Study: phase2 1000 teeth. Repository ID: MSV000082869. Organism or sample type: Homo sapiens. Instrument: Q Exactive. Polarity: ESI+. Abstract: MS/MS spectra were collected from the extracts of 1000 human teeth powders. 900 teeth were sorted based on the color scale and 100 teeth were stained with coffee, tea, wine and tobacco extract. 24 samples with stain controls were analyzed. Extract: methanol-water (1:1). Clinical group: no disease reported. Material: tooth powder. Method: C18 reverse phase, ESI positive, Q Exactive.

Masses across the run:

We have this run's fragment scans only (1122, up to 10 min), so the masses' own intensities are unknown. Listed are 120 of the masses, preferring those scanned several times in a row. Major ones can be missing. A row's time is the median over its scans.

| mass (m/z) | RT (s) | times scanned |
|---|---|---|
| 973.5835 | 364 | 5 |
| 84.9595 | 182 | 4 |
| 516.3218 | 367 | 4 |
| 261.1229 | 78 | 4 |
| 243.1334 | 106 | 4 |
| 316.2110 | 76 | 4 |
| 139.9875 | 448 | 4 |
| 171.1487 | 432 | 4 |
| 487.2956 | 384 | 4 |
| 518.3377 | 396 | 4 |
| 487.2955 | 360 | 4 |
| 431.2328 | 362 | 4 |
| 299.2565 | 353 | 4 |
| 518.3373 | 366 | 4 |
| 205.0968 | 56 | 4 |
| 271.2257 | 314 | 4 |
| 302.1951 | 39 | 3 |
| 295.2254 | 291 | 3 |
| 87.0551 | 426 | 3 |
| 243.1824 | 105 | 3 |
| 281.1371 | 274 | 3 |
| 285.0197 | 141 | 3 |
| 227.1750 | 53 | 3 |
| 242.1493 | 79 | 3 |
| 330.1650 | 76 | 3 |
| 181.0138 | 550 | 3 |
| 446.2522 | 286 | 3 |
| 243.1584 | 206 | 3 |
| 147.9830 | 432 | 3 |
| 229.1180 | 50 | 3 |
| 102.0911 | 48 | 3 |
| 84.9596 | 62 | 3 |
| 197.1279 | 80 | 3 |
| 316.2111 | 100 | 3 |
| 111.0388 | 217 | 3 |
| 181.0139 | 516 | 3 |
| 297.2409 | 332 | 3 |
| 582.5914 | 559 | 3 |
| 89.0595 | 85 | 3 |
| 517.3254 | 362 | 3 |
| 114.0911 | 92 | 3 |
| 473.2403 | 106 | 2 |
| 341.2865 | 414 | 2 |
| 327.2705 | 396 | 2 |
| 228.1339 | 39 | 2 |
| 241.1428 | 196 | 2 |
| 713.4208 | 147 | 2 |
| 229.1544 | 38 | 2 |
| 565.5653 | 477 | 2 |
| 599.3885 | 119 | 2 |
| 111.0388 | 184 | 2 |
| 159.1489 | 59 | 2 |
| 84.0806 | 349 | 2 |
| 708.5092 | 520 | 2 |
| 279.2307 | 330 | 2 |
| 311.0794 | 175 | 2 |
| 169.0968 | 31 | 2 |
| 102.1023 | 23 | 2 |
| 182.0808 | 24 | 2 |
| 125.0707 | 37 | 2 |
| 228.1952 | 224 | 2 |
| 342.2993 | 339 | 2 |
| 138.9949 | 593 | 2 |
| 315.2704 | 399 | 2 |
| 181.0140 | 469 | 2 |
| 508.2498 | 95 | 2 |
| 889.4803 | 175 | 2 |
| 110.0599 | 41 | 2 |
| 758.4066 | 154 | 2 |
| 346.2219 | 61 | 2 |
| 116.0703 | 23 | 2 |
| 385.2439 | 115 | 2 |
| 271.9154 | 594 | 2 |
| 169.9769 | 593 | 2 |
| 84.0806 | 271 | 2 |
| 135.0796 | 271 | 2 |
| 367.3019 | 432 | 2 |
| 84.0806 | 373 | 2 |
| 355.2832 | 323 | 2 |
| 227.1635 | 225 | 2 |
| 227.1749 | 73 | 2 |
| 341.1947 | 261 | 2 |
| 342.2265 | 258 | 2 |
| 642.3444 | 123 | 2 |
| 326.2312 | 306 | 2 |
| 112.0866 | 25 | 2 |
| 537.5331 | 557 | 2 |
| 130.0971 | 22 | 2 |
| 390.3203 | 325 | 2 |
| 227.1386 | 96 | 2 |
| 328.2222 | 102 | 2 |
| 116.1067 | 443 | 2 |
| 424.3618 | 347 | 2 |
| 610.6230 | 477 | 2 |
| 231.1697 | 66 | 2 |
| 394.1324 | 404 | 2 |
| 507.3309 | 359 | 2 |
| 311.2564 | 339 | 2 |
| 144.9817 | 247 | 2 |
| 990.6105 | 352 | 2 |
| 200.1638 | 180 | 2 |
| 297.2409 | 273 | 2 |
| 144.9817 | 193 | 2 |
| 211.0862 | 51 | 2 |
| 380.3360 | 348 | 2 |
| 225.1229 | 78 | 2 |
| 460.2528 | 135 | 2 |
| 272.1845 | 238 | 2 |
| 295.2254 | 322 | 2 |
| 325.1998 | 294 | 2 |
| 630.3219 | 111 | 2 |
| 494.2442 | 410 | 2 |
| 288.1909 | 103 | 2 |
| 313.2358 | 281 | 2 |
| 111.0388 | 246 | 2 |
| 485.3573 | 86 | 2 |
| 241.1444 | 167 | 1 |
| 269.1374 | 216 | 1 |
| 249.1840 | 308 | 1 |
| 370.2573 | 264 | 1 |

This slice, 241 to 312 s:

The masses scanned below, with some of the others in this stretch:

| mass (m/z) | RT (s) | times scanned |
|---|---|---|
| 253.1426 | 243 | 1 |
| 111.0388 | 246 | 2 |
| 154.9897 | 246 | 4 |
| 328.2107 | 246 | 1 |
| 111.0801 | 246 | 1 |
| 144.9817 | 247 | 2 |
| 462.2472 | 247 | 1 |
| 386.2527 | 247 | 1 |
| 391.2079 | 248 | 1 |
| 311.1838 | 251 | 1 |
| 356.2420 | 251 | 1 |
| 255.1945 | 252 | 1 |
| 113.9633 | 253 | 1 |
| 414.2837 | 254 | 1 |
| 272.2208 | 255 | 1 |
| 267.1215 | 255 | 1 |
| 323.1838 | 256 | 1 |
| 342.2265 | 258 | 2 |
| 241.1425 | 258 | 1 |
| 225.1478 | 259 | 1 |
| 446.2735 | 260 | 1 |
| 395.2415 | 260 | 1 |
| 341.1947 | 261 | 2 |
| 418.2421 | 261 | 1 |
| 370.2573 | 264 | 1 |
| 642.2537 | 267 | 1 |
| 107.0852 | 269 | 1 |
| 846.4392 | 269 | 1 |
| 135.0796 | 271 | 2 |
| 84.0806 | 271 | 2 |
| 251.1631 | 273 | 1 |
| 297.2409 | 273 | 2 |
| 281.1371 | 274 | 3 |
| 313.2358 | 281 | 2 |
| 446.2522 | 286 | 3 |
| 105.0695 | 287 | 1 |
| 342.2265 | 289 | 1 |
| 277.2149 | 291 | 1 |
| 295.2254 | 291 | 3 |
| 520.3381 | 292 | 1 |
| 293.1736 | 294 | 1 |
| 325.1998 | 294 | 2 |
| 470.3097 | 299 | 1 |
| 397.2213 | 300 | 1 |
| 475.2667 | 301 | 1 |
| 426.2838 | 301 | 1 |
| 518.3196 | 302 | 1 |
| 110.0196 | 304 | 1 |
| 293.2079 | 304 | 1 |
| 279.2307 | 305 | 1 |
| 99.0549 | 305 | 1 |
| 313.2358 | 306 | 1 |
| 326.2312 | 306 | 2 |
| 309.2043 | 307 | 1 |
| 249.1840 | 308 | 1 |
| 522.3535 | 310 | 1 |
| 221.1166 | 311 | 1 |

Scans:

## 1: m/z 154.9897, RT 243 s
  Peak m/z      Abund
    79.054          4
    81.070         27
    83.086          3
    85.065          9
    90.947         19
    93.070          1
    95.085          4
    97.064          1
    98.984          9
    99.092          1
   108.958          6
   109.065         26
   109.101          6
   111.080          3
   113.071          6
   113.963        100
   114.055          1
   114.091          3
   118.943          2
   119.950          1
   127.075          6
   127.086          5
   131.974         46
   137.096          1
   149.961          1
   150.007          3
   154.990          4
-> Probably not a sample metabolite as such: iron adduct ion, FeC4H7N2O+.

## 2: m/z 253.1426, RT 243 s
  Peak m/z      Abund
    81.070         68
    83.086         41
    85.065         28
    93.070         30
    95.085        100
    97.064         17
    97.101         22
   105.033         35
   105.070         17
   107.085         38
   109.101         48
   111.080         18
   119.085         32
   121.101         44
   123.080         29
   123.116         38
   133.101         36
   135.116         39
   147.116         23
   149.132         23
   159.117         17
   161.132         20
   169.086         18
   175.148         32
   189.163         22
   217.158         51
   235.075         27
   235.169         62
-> C14H21O4+; most likely C14H20O4 as [M+H]+. No structure assigned.
Chance of each structure for C14H20O4 [M+H]+: CCC(C)C(=O)OC1C2OC(=O)C3CC1(C)CC32, p=0.11; CCC(C)C(=O)OC1C2CC3C(=O)OC1(C)C3C2, p=0.07; none of these, p=0.82
Peak formulas, by exact mass: m/z 81.070 C6H9+ loss of C8H12O4; m/z 83.086 C6H11+ loss of C8H10O4; m/z 85.065 C5H9O+ loss of C9H12O3; m/z 93.070 C7H9+ loss of C7H12O4; m/z 95.085 C7H11+ loss of C7H10O4; m/z 97.064 C6H9O+ loss of C8H12O3; m/z 97.101 C7H13+ loss of C7H8O4; m/z 105.033 C7H5O+ loss of C7H16O3; m/z 105.070 C8H9+ loss of C6H12O4; m/z 107.085 C8H11+ loss of C6H10O4; m/z 109.101 C8H13+ loss of C6H8O4; m/z 111.080 C7H11O+ loss of C7H10O3; m/z 119.085 C9H11+ loss of C5H10O4; m/z 121.101 C9H13+ loss of C5H8O4; m/z 123.080 C8H11O+ loss of C6H10O3; m/z 123.116 C9H15+ loss of C5H6O4; m/z 133.101 C10H13+ loss of C4H8O4; m/z 135.116 C10H15+ loss of C4H6O4; m/z 147.116 C11H15+ loss of C3H6O4; m/z 149.132 C11H17+ loss of C3H4O4; m/z 159.117 C12H15+ loss of C2H6O4; m/z 161.132 C12H17+ loss of C2H4O4; m/z 169.086 C9H13O3+ loss of C5H8O; m/z 175.148 C13H19+ loss of CH2O4

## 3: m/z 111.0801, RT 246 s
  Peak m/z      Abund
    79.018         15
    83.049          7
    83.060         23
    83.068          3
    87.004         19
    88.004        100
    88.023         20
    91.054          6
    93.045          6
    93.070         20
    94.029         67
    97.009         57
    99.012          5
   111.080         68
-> Ion formula probably C7H11O+. May be an in-source fragment. Much of the strong signal is not assigned to this ion.

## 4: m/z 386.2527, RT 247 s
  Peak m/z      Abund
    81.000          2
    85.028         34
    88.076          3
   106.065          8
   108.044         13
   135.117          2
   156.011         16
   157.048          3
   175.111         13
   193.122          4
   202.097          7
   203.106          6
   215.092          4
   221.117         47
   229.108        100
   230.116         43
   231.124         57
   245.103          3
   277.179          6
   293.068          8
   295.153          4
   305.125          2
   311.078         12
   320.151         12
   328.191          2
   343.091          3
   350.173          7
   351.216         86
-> Composition C20H36NO6+; not identified further. A better scan would help confirm this.

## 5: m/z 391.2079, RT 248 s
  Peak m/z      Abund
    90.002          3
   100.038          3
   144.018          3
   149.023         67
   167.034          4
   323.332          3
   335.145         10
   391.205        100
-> Mass differences fit C4H8 to 335.145. Formula: undetermined. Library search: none.

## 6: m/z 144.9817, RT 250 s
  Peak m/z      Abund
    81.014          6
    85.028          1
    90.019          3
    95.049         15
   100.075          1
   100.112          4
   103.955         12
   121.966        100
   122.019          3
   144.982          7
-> Reads as inorganic or metal-containing ion.

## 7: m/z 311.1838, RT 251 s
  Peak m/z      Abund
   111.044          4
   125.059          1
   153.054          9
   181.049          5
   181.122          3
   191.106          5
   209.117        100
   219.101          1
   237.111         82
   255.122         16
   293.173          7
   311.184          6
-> Ion formula probably C17H27O5+.
Peak formulas, by exact mass: m/z 111.044 C6H7O2+; m/z 153.054 C8H9O3+ loss of C9H18O2; m/z 181.049 C9H9O4+ loss of C8H18O; m/z 191.106 C12H15O2+ loss of C5H12O3; m/z 209.117 C12H17O3+ loss of C5H10O2; m/z 237.111 C13H17O4+ loss of C4H10O; m/z 255.122 C13H19O5+ loss of C4H8; m/z 293.173 C17H25O4+ loss of H2O; m/z 311.184 C17H27O5+ (precursor)

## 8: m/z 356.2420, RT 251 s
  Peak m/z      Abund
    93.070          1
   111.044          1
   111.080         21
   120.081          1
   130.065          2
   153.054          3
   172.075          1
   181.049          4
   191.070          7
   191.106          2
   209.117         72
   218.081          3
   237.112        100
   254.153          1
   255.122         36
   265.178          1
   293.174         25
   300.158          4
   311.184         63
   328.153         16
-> C19H34NO5+; most likely C19H30O5 as [M+NH4]+. No structure assigned.
Peak formulas, by exact mass: m/z 111.080 C7H11O+; m/z 191.070 C11H11O3+; m/z 209.117 C12H17O3+ loss of C7H17NO2; m/z 255.122 C13H19O5+ loss of C6H15N; m/z 293.174 C17H25O4+; m/z 311.184 C17H27O5+ loss of C2H7N

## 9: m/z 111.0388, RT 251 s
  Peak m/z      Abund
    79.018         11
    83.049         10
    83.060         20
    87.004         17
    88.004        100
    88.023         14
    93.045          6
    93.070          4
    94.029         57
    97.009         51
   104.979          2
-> Formula: undetermined. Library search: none.

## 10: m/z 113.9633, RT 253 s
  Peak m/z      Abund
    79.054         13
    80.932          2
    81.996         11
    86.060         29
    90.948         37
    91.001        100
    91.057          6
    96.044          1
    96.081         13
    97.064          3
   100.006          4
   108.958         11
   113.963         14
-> Formula: undetermined. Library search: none.

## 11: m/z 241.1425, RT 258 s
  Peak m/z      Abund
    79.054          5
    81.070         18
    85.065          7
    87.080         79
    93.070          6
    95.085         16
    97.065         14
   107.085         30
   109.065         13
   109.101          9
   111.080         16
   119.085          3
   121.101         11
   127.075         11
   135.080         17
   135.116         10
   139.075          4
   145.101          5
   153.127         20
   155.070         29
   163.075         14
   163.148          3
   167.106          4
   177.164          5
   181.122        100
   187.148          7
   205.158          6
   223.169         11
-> Ion formula probably C13H21O4+.
Chance of each structure for C13H20O4 [M+H]+: 3,3-dimethyl-1,5-dioxacyclotridec-9-ene-6,13-dione, CC1(C)COC(=O)CCC=CCCC(=O)OC1, p=0.10; 5,5-dimethyl-3,7-dioxabicyclo[7.2.2]tridecane-2,8-dione, CC1(C)COC(=O)C2CCC(CC2)C(=O)OC1, p=0.04; none of these, p=0.86
Peak formulas, by exact mass: m/z 79.054 C6H7+ loss of C7H14O4; m/z 81.070 C6H9+ loss of C7H12O4; m/z 85.065 C5H9O+ loss of C8H12O3; m/z 87.080 C5H11O+ loss of C8H10O3; m/z 93.070 C7H9+ loss of C6H12O4; m/z 95.085 C7H11+ loss of C6H10O4; m/z 97.065 C6H9O+ loss of C7H12O3; m/z 107.085 C8H11+ loss of C5H10O4; m/z 109.065 C7H9O+ loss of C6H12O3; m/z 109.101 C8H13+ loss of C5H8O4; m/z 111.080 C7H11O+ loss of C6H10O3; m/z 121.101 C9H13+ loss of C4H8O4; m/z 127.075 C7H11O2+ loss of C6H10O2; m/z 135.080 C9H11O+ loss of C4H10O3; m/z 135.116 C10H15+ loss of C3H6O4; m/z 145.101 C11H13+; m/z 153.127 C10H17O+ loss of C3H4O3; m/z 155.070 C8H11O3+ loss of C5H10O; m/z 163.075 C10H11O2+; m/z 181.122 C11H17O2+ loss of C2H4O2

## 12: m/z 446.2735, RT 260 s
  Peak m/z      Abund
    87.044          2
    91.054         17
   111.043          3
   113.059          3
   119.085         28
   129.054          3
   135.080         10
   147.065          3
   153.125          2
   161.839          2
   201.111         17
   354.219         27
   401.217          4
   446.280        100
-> Mass differences fit C2H7N to 401.217. By mass alone: 135.080 C9H11O+, 129.054 C6H9O3+, 119.085 C9H11+, 91.054 C7H7+, 87.044 C4H7O2+. Formula: undetermined. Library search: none.

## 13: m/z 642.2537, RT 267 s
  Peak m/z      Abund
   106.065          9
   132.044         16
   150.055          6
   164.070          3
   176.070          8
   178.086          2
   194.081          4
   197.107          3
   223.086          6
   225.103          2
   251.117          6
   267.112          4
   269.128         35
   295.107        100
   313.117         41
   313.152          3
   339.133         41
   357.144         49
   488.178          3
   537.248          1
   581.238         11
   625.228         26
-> Ion formula probably C34H36N5O8+.
Chance of each structure for C34H32N4O8 [M+NH4]+: O=C1Nc2ccc(cc2)Cc2ccc(cc2)NC(=O)OCCOC(=O)Nc2ccc(cc2)Cc2ccc(cc2)NC(=O)OCCO1 (in silico), p=0.11; none of these, p=0.89
Peak formulas, by exact mass: m/z 106.065 C7H8N+; m/z 132.044 C8H6NO+; m/z 150.055 C8H8NO2+; m/z 176.070 C10H10NO2+; m/z 223.086 C14H11N2O+; m/z 251.117 C16H15N2O+; m/z 267.112 C16H15N2O2+; m/z 269.128 C16H17N2O2+; m/z 295.107 C17H15N2O3+; m/z 313.117 C17H17N2O4+; m/z 339.133 C19H19N2O4+; m/z 357.144 C19H21N2O5+; m/z 581.238 C33H33N4O6+ loss of CH3NO2; m/z 625.228 C34H33N4O8+ loss of NH3

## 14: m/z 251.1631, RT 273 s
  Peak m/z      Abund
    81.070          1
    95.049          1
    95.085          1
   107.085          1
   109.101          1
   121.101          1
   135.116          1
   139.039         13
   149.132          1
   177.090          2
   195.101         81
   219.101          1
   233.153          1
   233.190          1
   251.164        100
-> [M+H]+ of C15H22O3; best candidate, uncertain: 3,5-Di-Tert-Butyl-4-Hydroxybenzoic Acid, CC(C)(C)c1cc(C(=O)O)cc(C(C)(C)C)c1O. Likely class: Benzene and substituted derivatives.
Chance of each structure for C15H22O3 [M+H]+: 3,5-Di-Tert-Butyl-4-Hydroxybenzoic Acid, CC(C)(C)c1cc(C(=O)O)cc(C(C)(C)C)c1O, p=0.57; none of these, p=0.43
Peak formulas, by exact mass: m/z 139.039 C7H7O3+ loss of C8H16; m/z 195.101 C11H15O3+ loss of C4H8; m/z 251.164 C15H23O3+ (precursor)

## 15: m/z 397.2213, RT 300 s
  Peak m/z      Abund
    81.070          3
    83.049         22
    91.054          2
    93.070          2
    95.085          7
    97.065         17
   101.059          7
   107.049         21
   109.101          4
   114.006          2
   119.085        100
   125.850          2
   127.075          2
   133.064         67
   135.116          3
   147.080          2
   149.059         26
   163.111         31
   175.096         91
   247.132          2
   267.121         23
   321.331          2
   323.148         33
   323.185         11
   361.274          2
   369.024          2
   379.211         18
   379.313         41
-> Ion formula probably C21H33O7+.
Peak formulas, by exact mass: m/z 83.049 C5H7O+; m/z 95.085 C7H11+; m/z 97.065 C6H9O+; m/z 101.059 C5H9O2+; m/z 107.049 C7H7O+; m/z 109.101 C8H13+; m/z 119.085 C9H11+; m/z 133.064 C9H9O+; m/z 149.059 C9H9O2+; m/z 163.111 C11H15O+; m/z 175.096 C8H15O4+; m/z 267.121 C14H19O5+ loss of C7H14O2; m/z 323.148 C17H23O6+ loss of C4H10O; m/z 323.185 C18H27O5+ loss of C3H6O2; m/z 379.211 C21H31O6+ loss of H2O

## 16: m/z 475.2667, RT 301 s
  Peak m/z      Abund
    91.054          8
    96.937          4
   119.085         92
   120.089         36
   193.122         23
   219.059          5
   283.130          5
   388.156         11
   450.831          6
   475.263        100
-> C25H40NaO7+; most likely C25H40O7 as [M+Na]+. No structure assigned. This ion alone may not settle the call.
Peak formulas, by exact mass: m/z 91.054 C7H7+; m/z 119.085 C9H11+; m/z 193.122 C12H17O2+; m/z 283.130 C16H20NaO3+ loss of C9H20O4; m/z 475.263 C25H40NaO7+ (precursor)

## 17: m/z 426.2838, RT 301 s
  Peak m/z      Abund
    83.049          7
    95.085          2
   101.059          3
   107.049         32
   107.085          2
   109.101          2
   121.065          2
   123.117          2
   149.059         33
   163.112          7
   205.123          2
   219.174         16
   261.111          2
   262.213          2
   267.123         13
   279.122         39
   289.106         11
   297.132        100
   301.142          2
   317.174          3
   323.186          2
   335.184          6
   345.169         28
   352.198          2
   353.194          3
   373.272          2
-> C23H40NO6+; most likely C23H36O6 as [M+NH4]+. No structure assigned.
Chance of each structure for C23H36O6 [M+NH4]+: CC(C)(C)c1cc(CCC(=O)OCC2(CO)COCOC2)cc(C(C)(C)C)c1O (in silico), p=0.13; none of these, p=0.87
Peak formulas, by exact mass: m/z 83.049 C5H7O+; m/z 107.049 C7H7O+; m/z 149.059 C9H9O2+; m/z 163.112 C11H15O+; m/z 219.174 C15H23O+; m/z 267.123 C14H19O5+ loss of C9H21NO; m/z 297.132 C15H21O6+ loss of C8H19N

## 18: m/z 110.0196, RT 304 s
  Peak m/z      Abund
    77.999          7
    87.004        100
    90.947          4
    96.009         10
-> Reads as inorganic or metal-containing ion.

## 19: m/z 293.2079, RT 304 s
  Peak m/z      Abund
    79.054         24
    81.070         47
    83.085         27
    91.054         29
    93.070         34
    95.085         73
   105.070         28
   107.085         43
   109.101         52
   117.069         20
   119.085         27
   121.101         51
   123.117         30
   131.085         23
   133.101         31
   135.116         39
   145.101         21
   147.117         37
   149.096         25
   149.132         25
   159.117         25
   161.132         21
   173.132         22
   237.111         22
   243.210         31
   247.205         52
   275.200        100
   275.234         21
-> By mass alone: 123.117 C9H15+, 109.101 C8H13+, 95.085 C7H11+, 93.070 C7H9+, 91.054 C7H7+, 83.085 C6H11+, 81.070 C6H9+, 79.054 C6H7+. Formula: undetermined. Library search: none.

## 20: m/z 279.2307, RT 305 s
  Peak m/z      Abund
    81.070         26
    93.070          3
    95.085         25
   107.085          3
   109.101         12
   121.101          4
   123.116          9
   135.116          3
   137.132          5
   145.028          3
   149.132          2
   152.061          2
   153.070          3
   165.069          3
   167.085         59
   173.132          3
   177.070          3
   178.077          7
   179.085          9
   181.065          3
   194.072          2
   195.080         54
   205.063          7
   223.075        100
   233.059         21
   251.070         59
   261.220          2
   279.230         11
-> Composition C18H31O2+; not identified further. A better scan would help confirm this. Much of the strong signal is not assigned to this ion.

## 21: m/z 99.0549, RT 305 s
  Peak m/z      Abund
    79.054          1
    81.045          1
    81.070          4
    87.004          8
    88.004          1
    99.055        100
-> C4H7N2O+; most likely C4H6N2O as [M+H]+. No structure assigned.

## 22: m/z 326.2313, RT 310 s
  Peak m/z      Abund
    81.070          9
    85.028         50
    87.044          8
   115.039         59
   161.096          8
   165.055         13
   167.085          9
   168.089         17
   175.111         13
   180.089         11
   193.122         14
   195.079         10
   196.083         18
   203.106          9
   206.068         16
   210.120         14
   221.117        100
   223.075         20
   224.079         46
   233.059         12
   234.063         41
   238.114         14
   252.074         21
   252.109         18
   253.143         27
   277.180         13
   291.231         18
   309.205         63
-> C18H32NO4+; most likely C18H28O4 as [M+NH4]+. No structure assigned. Much of the strong signal is not assigned to this ion.

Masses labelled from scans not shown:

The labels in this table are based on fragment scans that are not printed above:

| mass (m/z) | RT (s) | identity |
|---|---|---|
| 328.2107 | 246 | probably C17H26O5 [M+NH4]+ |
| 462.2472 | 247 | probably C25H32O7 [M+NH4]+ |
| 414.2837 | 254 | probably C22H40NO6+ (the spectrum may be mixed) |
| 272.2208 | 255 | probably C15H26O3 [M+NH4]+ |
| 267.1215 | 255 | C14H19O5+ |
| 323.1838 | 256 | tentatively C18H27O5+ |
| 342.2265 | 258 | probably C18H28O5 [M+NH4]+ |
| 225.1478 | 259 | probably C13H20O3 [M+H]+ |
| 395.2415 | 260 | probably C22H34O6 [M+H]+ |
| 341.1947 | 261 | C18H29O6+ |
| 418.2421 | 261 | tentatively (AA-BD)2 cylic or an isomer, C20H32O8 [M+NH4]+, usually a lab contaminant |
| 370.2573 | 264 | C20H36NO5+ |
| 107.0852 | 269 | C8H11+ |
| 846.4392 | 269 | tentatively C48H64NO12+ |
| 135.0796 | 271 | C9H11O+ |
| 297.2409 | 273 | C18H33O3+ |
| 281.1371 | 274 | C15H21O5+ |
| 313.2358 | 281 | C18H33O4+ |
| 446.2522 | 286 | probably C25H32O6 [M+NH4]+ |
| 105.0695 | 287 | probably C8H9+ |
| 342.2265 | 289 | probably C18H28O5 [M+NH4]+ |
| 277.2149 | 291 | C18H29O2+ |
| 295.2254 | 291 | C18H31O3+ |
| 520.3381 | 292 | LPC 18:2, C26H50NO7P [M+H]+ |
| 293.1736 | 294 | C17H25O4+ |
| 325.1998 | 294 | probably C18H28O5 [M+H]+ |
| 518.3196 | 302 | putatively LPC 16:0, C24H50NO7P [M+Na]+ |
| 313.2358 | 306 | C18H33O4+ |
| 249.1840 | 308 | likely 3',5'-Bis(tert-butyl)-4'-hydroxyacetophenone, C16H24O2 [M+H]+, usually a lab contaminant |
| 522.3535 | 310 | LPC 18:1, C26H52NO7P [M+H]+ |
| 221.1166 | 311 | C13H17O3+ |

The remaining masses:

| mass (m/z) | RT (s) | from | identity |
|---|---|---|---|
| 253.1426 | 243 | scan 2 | probably C14H20O4 [M+H]+ |
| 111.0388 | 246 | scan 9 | unlabelled |
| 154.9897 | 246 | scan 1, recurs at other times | probably an iron adduct ion (perhaps background, or a peak's tail) |
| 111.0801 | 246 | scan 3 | tentatively C7H11O+ (the spectrum may be mixed) |
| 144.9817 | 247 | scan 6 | probably an inorganic or metal-containing ion |
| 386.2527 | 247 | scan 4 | probably C20H36NO6+ |
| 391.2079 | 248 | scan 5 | unlabelled |
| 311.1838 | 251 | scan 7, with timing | probably [M+H]+ of the molecule that gives 328.2107 (C17H26O5) |
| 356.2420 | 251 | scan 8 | probably C19H30O5 [M+NH4]+ |
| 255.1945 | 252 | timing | probably [M+H]+ of the molecule that gives 272.2208 (C15H26O3) |
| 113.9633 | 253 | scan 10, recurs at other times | unlabelled (perhaps background, or a peak's tail) |
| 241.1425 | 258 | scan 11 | tentatively C13H21O4+ |
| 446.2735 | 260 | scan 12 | unlabelled |
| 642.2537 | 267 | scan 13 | tentatively C34H36N5O8+ |
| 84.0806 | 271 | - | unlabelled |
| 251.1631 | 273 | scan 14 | tentatively 3,5-Di-Tert-Butyl-4-Hydroxybenzoic Acid, C15H22O3 [M+H]+, usually a lab contaminant |
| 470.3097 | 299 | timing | probably [M+NH4]+ of the molecule that gives 475.2667 (C25H40O7) |
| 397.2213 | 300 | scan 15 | tentatively C21H33O7+ |
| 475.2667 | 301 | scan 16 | probably C25H40O7 [M+Na]+ |
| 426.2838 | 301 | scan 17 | probably C23H36O6 [M+NH4]+ |
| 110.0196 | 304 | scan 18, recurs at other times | probably an inorganic or metal-containing ion (perhaps background, or a peak's tail) |
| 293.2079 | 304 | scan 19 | unlabelled |
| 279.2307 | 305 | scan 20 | probably C18H31O2+ (the spectrum may be mixed) |
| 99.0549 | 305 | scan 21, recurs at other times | probably C4H6N2O [M+H]+ (perhaps background, or a peak's tail) |
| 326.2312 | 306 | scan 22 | probably C18H28O4 [M+NH4]+ (the spectrum may be mixed) |
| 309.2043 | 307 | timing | probably [M+H]+ of the molecule that gives 326.2312 (C18H28O4) |

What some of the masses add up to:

- At 246 s, 2 masses probably come from one molecule, C17H26O5: 328.2107 [M+NH4]+ and 311.1838 [M+H]+.
- At 255 s, 2 masses probably come from one molecule, C15H26O3: 272.2208 [M+NH4]+ and 255.1945 [M+H]+.
- At 301 s, 2 masses probably come from one molecule, C25H40O7: 475.2667 [M+Na]+ and 470.3097 [M+NH4]+.
- At 306 s, 2 masses probably come from one molecule, C18H28O4: 326.2312 [M+NH4]+ and 309.2043 [M+H]+.